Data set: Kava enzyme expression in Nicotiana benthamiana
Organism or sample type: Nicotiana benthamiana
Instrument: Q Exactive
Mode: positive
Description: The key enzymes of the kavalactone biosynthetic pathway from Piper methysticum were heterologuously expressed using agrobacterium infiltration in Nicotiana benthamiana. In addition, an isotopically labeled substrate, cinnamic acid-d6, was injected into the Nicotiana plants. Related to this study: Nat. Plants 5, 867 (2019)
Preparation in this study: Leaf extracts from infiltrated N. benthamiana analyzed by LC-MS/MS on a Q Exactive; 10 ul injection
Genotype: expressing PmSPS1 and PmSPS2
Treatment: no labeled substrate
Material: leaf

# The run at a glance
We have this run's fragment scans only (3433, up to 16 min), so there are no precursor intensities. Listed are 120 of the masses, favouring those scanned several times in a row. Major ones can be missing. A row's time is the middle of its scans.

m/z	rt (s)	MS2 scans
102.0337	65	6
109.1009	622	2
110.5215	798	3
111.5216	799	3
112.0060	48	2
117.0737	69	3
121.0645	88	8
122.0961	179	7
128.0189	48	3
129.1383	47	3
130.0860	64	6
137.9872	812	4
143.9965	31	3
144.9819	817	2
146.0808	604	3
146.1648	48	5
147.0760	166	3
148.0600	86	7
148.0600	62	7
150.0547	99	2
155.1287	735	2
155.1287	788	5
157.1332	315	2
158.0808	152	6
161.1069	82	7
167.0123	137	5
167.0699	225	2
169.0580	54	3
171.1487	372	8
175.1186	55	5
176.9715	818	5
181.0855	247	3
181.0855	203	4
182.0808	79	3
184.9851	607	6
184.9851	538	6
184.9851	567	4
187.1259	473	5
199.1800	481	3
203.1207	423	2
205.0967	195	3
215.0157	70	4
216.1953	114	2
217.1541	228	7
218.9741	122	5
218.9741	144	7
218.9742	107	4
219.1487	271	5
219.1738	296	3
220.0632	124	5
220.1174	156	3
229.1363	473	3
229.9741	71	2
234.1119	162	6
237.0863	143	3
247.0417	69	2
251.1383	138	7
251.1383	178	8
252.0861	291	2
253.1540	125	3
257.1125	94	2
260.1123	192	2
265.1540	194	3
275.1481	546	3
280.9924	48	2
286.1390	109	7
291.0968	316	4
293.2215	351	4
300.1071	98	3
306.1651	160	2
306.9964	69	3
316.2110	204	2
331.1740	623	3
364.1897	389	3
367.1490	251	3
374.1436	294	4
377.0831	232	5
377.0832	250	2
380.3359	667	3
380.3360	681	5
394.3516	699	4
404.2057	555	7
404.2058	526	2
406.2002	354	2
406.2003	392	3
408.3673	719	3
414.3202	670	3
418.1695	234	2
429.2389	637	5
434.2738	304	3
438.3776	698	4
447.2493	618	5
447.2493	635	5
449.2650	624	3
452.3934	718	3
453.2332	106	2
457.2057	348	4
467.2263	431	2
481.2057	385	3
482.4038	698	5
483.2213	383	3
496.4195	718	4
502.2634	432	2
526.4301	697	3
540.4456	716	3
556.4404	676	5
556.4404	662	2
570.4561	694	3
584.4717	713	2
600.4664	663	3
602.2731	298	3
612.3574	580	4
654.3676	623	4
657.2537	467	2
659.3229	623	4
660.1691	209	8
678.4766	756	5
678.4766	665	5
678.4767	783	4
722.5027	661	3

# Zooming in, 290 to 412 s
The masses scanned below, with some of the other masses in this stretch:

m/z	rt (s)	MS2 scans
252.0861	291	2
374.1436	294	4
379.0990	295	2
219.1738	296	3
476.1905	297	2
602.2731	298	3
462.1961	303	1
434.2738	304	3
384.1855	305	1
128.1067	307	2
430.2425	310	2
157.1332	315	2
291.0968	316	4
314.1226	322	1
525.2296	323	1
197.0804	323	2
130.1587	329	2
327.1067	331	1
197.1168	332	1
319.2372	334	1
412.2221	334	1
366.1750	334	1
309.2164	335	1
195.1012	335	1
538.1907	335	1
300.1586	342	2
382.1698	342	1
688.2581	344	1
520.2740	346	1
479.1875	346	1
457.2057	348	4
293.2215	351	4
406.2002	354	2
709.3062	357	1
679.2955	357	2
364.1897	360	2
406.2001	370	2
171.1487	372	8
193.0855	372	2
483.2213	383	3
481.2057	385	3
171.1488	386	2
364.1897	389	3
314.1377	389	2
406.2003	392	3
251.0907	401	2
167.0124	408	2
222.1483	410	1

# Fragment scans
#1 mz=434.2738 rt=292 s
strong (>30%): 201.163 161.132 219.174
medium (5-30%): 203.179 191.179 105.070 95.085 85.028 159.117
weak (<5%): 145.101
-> C21H40NO8+; most likely C21H36O8 as [M+NH4]+. No structure assigned. Estimated probability 0.99.
Fragment ions:
  85.028 C4H5O2+
  95.085 C7H11+
  105.070 C8H9+
  145.101 C11H13+
  159.117 C12H15+
  161.132 C12H17+
  191.179 C14H23+
  201.163 C15H21+
  203.179 C15H23+
  219.174 C15H23O+

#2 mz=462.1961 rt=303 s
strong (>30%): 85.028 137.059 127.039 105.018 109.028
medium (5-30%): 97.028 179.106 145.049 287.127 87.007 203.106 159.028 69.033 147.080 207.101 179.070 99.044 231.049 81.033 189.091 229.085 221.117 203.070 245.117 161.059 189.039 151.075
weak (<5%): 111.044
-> Level 3: related to the [M+NH4]+ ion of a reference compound, Cc1cc(OC2OC(COC(=O)CC(=O)O)C(O)C(O)C2O)c(C(C)C)cc1O, with +CH2O (+30.0106 Da). Likely C20H28O11, observed as [M+NH4]+. The scaffold is a hypothesis.
Fragment ions:
  69.033 C4H5O+
  81.033 C5H5O+
  85.028 C4H5O2+
  87.007 C3H3O3+
  97.028 C5H5O2+
  99.044 C5H7O2+
  105.018 C3H5O4+
  109.028 C6H5O2+
  111.044 C6H7O2+
  127.039 C6H7O3+
  145.049 C6H9O4+
  159.028 C6H7O5+
  179.070 C10H11O3+
  179.106 C11H15O2+
  189.039 C7H9O6+
  221.117 C13H17O3+
  231.049 C9H11O7+

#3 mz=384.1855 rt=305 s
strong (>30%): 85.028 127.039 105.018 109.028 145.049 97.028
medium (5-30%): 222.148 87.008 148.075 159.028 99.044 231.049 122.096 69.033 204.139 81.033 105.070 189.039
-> Ion formula C15H30NO10+; adduct and structure open. Estimated probability 1.00.
Fragment ions:
  69.033 C4H5O+
  81.033 C5H5O+
  85.028 C4H5O2+
  87.008 C3H3O3+
  97.028 C5H5O2+
  99.044 C5H7O2+
  105.018 C3H5O4+
  105.070 C8H9+
  109.028 C6H5O2+
  127.039 C6H7O3+
  145.049 C6H9O4+
  159.028 C6H7O5+
  189.039 C7H9O6+
  204.139 C13H18NO+
  222.148 C13H20NO2+

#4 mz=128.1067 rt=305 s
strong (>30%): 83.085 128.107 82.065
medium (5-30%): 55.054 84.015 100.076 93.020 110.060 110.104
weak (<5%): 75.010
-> Ion formula C7H14NO+; adduct and structure open. Estimated probability 1.00.
Fragment ions:
  55.054 C4H7+ (C3H7NO lost)
  82.065 C5H8N+ (C2H6O lost)
  83.085 C6H11+ (CH3NO lost)
  100.076 C5H10NO+ (C2H4 lost)
  128.107 C7H14NO+ (precursor)
Ranked candidates for C7H13NO [M+H]+:
  N-Cyclohexylformamide, O=CNC1CCCCC1 38%
  Cyclohexanecarboxamide, NC(=O)C1CCCCC1 6%
  other 56%

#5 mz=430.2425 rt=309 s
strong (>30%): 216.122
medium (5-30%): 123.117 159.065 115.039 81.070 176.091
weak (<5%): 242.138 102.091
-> Ion formula C21H36NO8+; adduct and structure open. Estimated probability 0.99.
Fragment ions:
  81.070 C6H9+
  102.091 C5H12NO+
  115.039 C5H7O3+
  123.117 C9H15+
  159.065 C7H11O4+
  176.091 C7H14NO4+
  216.122 C10H18NO4+
  242.138 C12H20NO4+

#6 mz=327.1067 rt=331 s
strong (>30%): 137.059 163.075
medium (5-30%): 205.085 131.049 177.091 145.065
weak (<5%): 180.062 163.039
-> C15H19O8+; most likely C15H18O8 as [M+H]+. No structure assigned. Estimated probability 0.95.
Fragment ions:
  131.049 C9H7O+
  137.059 C8H9O2+
  145.065 C10H9O+
  163.039 C9H7O3+
  163.075 C10H11O2+
  177.091 C11H13O2+
  205.085 C12H13O3+

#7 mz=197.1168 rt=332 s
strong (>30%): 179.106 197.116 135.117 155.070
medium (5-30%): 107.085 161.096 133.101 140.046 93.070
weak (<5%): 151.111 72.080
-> Putatively Loliolide (C11H16O3, [M+H]+): C1(=O)C=C2C(C)(C)CC(O)CC2(C)O1.
Fragment ions:
  93.070 C7H9+
  107.085 C8H11+ (C3H6O3 lost)
  133.101 C10H13+ (CH2O2 + H2O lost)
  135.117 C10H15+ (CH2O3 lost)
  151.111 C10H15O+ (CH2O2 lost)
  161.096 C11H13O+ (2 H2O lost)
  179.106 C11H15O2+ (H2O lost)
  197.116 C11H17O3+ (precursor)

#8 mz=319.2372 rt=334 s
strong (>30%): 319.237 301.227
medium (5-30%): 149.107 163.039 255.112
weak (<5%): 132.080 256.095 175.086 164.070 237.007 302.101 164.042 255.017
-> C19H31N2O2+; most likely C19H30N2O2 as [M+H]+. No structure assigned. Estimated probability 0.98.
Fragment ions:
  132.080 C9H10N+
  149.107 C9H13N2+
  164.070 C9H10NO2+
  175.086 C10H11N2O+
  301.227 C19H29N2O+ (H2O lost)
  319.237 C19H31N2O2+ (precursor)

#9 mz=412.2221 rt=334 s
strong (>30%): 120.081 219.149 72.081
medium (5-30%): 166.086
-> C23H30N3O4+; most likely C23H29N3O4 as [M+H]+. No structure assigned. Estimated probability 1.00.
Fragment ions:
  72.081 C4H10N+
  120.081 C8H10N+
  166.086 C9H12NO2+
  219.149 C13H19N2O+

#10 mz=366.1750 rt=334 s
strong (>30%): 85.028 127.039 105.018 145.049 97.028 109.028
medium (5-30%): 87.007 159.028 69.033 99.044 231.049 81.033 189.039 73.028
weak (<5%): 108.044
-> C15H28NO9+; most likely C15H24O9 as [M+NH4]+. No structure assigned. Estimated probability 1.00.
Fragment ions:
  69.033 C4H5O+
  73.028 C3H5O2+
  81.033 C5H5O+
  85.028 C4H5O2+
  87.007 C3H3O3+
  97.028 C5H5O2+
  99.044 C5H7O2+
  105.018 C3H5O4+
  109.028 C6H5O2+
  127.039 C6H7O3+
  145.049 C6H9O4+
  159.028 C6H7O5+
  189.039 C7H9O6+
Ranked candidates for C15H24O9 [M+NH4]+:
  CCC=CCCOC1OC(COC(=O)CC(=O)O)C(O)C(O)C1O 43%
  other 57%

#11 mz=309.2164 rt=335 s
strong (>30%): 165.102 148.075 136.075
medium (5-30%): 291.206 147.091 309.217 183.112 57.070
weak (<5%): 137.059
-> C17H29N2O3+; most likely C17H28N2O3 as [M+H]+. No structure assigned. Estimated probability 0.84.
Fragment ions:
  57.070 C4H9+
  136.075 C8H10NO+
  137.059 C8H9O2+
  147.091 C9H11N2+
  148.075 C9H10NO+
  165.102 C9H13N2O+
  183.112 C9H15N2O2+
  291.206 C17H27N2O2+ (H2O lost)
  309.217 C17H29N2O3+ (precursor)

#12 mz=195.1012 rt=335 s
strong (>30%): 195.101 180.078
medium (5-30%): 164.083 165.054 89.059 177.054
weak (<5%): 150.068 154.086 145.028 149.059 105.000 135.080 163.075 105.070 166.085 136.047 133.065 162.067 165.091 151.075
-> Ion formula C11H15O3+; adduct and structure open. Estimated probability 1.00.
Fragment ions:
  105.070 C8H9+ (C3H6O3 lost)
  133.065 C9H9O+ (C2H6O2 lost)
  135.080 C9H11O+ (C2H4O2 lost)
  149.059 C9H9O2+ (C2H6O lost)
  150.068 C9H10O2+•
  151.075 C9H11O2+ (C2H4O lost)
  163.075 C10H11O2+ (CH4O lost)
  164.083 C10H12O2+•
  165.054 C9H9O3+ (C2H6 lost)
  165.091 C10H13O2+ (CH2O lost)
  180.078 C10H12O3+•
  195.101 C11H15O3+ (precursor)

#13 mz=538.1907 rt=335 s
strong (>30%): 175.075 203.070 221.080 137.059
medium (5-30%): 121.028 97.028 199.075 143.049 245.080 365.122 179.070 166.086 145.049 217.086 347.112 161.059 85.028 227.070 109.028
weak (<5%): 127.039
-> C25H32NO12+; most likely C25H28O12 as [M+NH4]+. No structure assigned. Estimated probability 0.99.
Fragment ions:
  85.028 C4H5O2+
  97.028 C5H5O2+
  109.028 C6H5O2+
  121.028 C7H5O2+
  127.039 C6H7O3+
  137.059 C8H9O2+
  143.049 C10H7O+
  145.049 C6H9O4+
  161.059 C10H9O2+
  166.086 C9H12NO2+
  175.075 C11H11O2+
  179.070 C10H11O3+
  199.075 C13H11O2+
  203.070 C12H11O3+
  217.086 C13H13O3+
  221.080 C12H13O4+
  227.070 C14H11O3+
  245.080 C14H13O4+
  347.112 C18H19O7+
  365.122 C18H21O8+

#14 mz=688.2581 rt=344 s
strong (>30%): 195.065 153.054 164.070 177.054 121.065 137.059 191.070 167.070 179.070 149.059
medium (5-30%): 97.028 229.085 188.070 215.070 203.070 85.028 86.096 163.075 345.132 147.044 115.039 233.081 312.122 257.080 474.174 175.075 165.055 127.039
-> Tentative composition C34H42NO14+. Estimated probability 0.53.
Fragment ions:
  85.028 C4H5O2+
  86.096 C5H12N+
  97.028 C5H5O2+
  115.039 C5H7O3+
  121.065 C8H9O+
  127.039 C6H7O3+
  137.059 C8H9O2+
  147.044 C9H7O2+
  149.059 C9H9O2+
  153.054 C8H9O3+
  163.075 C10H11O2+
  164.070 C9H10NO2+
  165.055 C9H9O3+
  167.070 C9H11O3+
  175.075 C11H11O2+
  177.054 C10H9O3+
  179.070 C10H11O3+
  188.070 C11H10NO2+
  191.070 C11H11O3+
  195.065 C10H11O4+
  203.070 C12H11O3+
  215.070 C13H11O3+
  229.085 C14H13O3+
  233.081 C13H13O4+
  257.080 C15H13O4+
  312.122 C18H18NO4+
  345.132 C19H21O6+
  474.174 C24H28NO9+

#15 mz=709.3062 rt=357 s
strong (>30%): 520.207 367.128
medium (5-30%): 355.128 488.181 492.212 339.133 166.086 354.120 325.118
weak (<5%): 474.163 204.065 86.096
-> Fragments with one fitting formula: 166.086 C9H12NO2+. Tentative formulas, best first: C36H45N4O11+ 0.09. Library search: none.

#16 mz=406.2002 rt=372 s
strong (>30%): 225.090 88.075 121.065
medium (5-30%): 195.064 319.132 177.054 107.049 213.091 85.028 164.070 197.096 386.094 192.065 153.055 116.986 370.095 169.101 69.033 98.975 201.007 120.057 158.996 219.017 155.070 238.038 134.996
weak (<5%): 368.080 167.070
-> C25H28NO4+; most likely C25H27NO4 as [M+H]+. No structure assigned. A better scan would help confirm this. Estimated probability 0.90.
Fragment ions:
  69.033 C4H5O+
  85.028 C4H5O2+
  88.075 C4H10NO+
  107.049 C7H7O+
  121.065 C8H9O+
  153.055 C8H9O3+
  155.070 C8H11O3+
  164.070 C9H10NO2+
  167.070 C9H11O3+
  169.101 C13H13+
  177.054 C10H9O3+
  192.065 C10H10NO3+
  195.064 C10H11O4+
  197.096 C14H13O+
  213.091 C14H13O2+
  225.090 C15H13O2+
  319.132 C21H19O3+ (C4H9NO lost)

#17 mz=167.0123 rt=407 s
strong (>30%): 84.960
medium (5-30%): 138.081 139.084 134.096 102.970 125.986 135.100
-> Likely inorganic or metal-containing ion. A better scan would help confirm this. Estimated probability 0.78.

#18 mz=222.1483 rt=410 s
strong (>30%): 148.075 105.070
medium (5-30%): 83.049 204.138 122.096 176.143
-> Ion formula C13H20NO2+; adduct and structure open. Estimated probability 1.00. Likely class: Fatty Acyls.
Fragment ions:
  83.049 C5H7O+
  105.070 C8H9+
  122.096 C8H12N+
  148.075 C9H10NO+ (C4H10O lost)
  176.143 C12H18N+ (CH2O2 lost)
  204.138 C13H18NO+ (H2O lost)

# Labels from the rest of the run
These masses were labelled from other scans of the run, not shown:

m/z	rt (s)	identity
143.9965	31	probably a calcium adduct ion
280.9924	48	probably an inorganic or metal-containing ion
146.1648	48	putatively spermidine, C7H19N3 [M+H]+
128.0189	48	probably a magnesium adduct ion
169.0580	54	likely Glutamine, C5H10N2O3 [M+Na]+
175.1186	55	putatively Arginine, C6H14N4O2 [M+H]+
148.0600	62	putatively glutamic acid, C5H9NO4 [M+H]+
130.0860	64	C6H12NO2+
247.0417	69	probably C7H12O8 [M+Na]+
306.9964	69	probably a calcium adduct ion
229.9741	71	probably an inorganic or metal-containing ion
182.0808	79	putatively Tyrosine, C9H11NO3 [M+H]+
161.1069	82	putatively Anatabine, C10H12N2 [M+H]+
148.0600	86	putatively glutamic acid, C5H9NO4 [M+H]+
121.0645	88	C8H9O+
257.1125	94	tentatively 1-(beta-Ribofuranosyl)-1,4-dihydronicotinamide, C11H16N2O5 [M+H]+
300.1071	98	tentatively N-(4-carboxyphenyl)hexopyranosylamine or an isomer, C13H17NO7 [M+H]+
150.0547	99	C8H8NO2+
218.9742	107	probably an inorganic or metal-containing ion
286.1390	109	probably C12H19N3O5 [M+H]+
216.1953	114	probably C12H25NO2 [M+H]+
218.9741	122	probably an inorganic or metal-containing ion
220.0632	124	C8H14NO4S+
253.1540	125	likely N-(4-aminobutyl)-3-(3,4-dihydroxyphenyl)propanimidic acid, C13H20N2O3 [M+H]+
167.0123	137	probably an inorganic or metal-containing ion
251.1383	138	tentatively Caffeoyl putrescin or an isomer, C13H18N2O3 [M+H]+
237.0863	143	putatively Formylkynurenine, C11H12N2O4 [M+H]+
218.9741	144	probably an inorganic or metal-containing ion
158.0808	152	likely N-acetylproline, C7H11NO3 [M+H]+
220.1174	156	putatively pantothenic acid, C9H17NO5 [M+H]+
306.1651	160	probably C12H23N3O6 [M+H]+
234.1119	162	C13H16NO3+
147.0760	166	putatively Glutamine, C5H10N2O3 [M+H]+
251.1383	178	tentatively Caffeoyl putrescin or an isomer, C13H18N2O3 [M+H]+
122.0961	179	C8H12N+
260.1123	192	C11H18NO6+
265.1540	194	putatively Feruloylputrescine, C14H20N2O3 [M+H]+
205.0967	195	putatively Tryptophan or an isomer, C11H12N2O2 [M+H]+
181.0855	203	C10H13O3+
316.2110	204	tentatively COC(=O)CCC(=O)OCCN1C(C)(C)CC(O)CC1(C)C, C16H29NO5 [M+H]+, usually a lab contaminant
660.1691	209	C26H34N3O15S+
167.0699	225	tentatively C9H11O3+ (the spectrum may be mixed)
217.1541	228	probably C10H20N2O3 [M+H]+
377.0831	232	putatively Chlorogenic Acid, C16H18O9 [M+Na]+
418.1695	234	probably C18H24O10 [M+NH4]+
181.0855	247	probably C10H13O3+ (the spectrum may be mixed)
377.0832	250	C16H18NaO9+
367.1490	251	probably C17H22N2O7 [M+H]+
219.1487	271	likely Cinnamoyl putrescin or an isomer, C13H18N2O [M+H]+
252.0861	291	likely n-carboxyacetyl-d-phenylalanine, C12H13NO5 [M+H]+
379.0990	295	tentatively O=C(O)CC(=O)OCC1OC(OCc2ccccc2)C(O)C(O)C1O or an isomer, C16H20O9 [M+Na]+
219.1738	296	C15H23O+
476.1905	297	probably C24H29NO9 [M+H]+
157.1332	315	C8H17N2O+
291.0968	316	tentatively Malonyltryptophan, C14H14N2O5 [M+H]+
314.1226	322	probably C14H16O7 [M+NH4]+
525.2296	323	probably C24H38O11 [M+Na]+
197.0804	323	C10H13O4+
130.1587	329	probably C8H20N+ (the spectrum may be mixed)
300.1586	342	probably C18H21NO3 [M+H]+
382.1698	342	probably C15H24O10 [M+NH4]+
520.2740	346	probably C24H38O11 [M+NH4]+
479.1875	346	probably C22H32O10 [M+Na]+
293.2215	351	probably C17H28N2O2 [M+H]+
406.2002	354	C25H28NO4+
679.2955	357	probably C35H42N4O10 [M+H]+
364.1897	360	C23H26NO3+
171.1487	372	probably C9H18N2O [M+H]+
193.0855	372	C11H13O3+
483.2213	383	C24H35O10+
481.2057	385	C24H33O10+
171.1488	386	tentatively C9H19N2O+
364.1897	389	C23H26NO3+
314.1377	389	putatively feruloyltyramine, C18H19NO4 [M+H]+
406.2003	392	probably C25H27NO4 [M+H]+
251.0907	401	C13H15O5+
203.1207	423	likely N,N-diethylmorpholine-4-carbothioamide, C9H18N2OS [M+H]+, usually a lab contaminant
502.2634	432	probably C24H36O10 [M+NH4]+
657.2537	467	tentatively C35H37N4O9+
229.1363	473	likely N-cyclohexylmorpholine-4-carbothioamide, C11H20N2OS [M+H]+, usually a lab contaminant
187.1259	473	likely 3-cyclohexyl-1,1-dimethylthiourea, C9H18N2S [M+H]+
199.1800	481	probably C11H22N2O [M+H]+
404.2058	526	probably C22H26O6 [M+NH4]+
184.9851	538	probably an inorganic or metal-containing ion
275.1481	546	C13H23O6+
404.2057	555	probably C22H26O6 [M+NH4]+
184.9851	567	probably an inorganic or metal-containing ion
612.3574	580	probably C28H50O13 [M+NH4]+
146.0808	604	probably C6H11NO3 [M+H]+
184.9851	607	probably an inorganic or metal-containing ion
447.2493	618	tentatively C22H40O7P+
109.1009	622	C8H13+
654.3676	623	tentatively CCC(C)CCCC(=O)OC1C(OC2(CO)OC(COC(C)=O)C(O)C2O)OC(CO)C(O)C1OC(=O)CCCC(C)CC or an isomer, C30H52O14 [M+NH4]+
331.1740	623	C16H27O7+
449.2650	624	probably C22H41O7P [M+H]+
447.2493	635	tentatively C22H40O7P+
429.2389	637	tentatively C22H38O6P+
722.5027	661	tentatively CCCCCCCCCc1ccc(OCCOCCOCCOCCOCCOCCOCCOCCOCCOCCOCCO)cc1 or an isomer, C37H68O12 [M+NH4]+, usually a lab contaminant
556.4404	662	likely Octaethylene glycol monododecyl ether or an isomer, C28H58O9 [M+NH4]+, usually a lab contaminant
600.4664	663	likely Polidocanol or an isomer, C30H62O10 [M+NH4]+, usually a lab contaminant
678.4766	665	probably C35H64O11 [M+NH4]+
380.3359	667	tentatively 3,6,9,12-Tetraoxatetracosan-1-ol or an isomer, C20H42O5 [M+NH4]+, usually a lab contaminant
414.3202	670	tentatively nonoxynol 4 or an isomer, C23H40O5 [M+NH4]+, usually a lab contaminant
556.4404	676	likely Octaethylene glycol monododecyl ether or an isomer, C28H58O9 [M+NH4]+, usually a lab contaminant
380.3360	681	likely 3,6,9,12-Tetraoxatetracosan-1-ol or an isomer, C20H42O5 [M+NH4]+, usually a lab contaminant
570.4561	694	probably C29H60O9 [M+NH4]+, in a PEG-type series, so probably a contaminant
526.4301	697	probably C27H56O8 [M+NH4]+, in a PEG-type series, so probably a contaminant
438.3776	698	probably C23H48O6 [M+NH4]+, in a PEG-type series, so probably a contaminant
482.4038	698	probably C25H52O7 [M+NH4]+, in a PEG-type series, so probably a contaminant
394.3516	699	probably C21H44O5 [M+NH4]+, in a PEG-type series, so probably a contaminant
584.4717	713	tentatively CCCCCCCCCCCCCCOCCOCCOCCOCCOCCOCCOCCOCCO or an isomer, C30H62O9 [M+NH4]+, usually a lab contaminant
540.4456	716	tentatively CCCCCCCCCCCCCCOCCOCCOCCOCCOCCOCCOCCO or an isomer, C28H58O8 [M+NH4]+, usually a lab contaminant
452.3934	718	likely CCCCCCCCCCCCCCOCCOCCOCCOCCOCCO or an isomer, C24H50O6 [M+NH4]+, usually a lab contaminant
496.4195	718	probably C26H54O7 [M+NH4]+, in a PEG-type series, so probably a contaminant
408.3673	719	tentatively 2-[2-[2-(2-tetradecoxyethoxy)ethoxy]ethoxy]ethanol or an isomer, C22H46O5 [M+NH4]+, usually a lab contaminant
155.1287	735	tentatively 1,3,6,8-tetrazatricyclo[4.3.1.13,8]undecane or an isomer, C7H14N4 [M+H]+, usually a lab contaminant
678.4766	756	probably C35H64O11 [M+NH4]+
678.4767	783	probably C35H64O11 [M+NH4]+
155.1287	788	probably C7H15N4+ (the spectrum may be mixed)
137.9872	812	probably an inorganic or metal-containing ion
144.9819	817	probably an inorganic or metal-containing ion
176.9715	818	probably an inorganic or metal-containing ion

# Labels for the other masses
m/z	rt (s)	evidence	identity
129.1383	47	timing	probably [M+H-NH3]+ of the molecule that gives 146.1648 (putatively spermidine)
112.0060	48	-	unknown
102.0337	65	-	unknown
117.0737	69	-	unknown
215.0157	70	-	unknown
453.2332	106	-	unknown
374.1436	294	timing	probably [M+NH4]+ of the molecule that gives 379.0990 (tentatively O=C(O)CC(=O)OCC1OC(OCc2ccccc2)C(O)C(O)C1O or an isomer)
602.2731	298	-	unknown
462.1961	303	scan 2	probably C20H28O11 [M+NH4]+
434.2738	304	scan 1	probably C21H36O8 [M+NH4]+
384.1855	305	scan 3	C15H30NO10+
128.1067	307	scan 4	C7H14NO+
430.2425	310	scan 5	C21H36NO8+
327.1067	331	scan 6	probably C15H18O8 [M+H]+
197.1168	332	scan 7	putatively Loliolide, C11H16O3 [M+H]+
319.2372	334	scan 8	probably C19H30N2O2 [M+H]+
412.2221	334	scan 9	probably C23H29N3O4 [M+H]+
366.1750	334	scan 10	probably C15H24O9 [M+NH4]+
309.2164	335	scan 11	probably C17H28N2O3 [M+H]+
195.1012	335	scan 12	C11H15O3+
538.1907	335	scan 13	probably C25H28O12 [M+NH4]+
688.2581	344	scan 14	tentatively C34H42NO14+
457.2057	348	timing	probably [M+H]+ of the molecule that gives 479.1875 (C22H32O10)
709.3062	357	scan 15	unknown
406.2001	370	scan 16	probably C25H27NO4 [M+H]+
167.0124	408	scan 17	probably an inorganic or metal-containing ion
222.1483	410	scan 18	C13H20NO2+
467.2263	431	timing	probably [M+H-H2O]+ of the molecule that gives 502.2634 (C24H36O10)
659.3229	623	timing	probably [M+Na]+ of the molecule that gives 654.3676 (C30H52O14)
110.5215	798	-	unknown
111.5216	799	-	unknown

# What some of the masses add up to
- At 48 s, 2 masses probably come from one molecule, putatively spermidine (C7H19N3): 146.1648 [M+H]+ and 129.1383 [M+H-NH3]+.
- At 295 s, 2 masses probably come from one molecule, tentatively O=C(O)CC(=O)OCC1OC(OCc2ccccc2)C(O)C(O)C1O or an isomer (C16H20O9): 379.0990 [M+Na]+ and 374.1436 [M+NH4]+.
- At 346 s, 2 masses probably come from one molecule, C22H32O10: 479.1875 [M+Na]+ and 457.2057 [M+H]+.
- At 432 s, 2 masses probably come from one molecule, C24H36O10: 502.2634 [M+NH4]+ and 467.2263 [M+H-H2O]+.
- At 623 s, 2 masses probably come from one molecule, tentatively CCC(C)CCCC(=O)OC1C(OC2(CO)OC(COC(C)=O)C(O)C2O)OC(CO)C(O)C1OC(=O)CCCC(C)CC or an isomer (C30H52O14): 654.3676 [M+NH4]+ and 659.3229 [M+Na]+.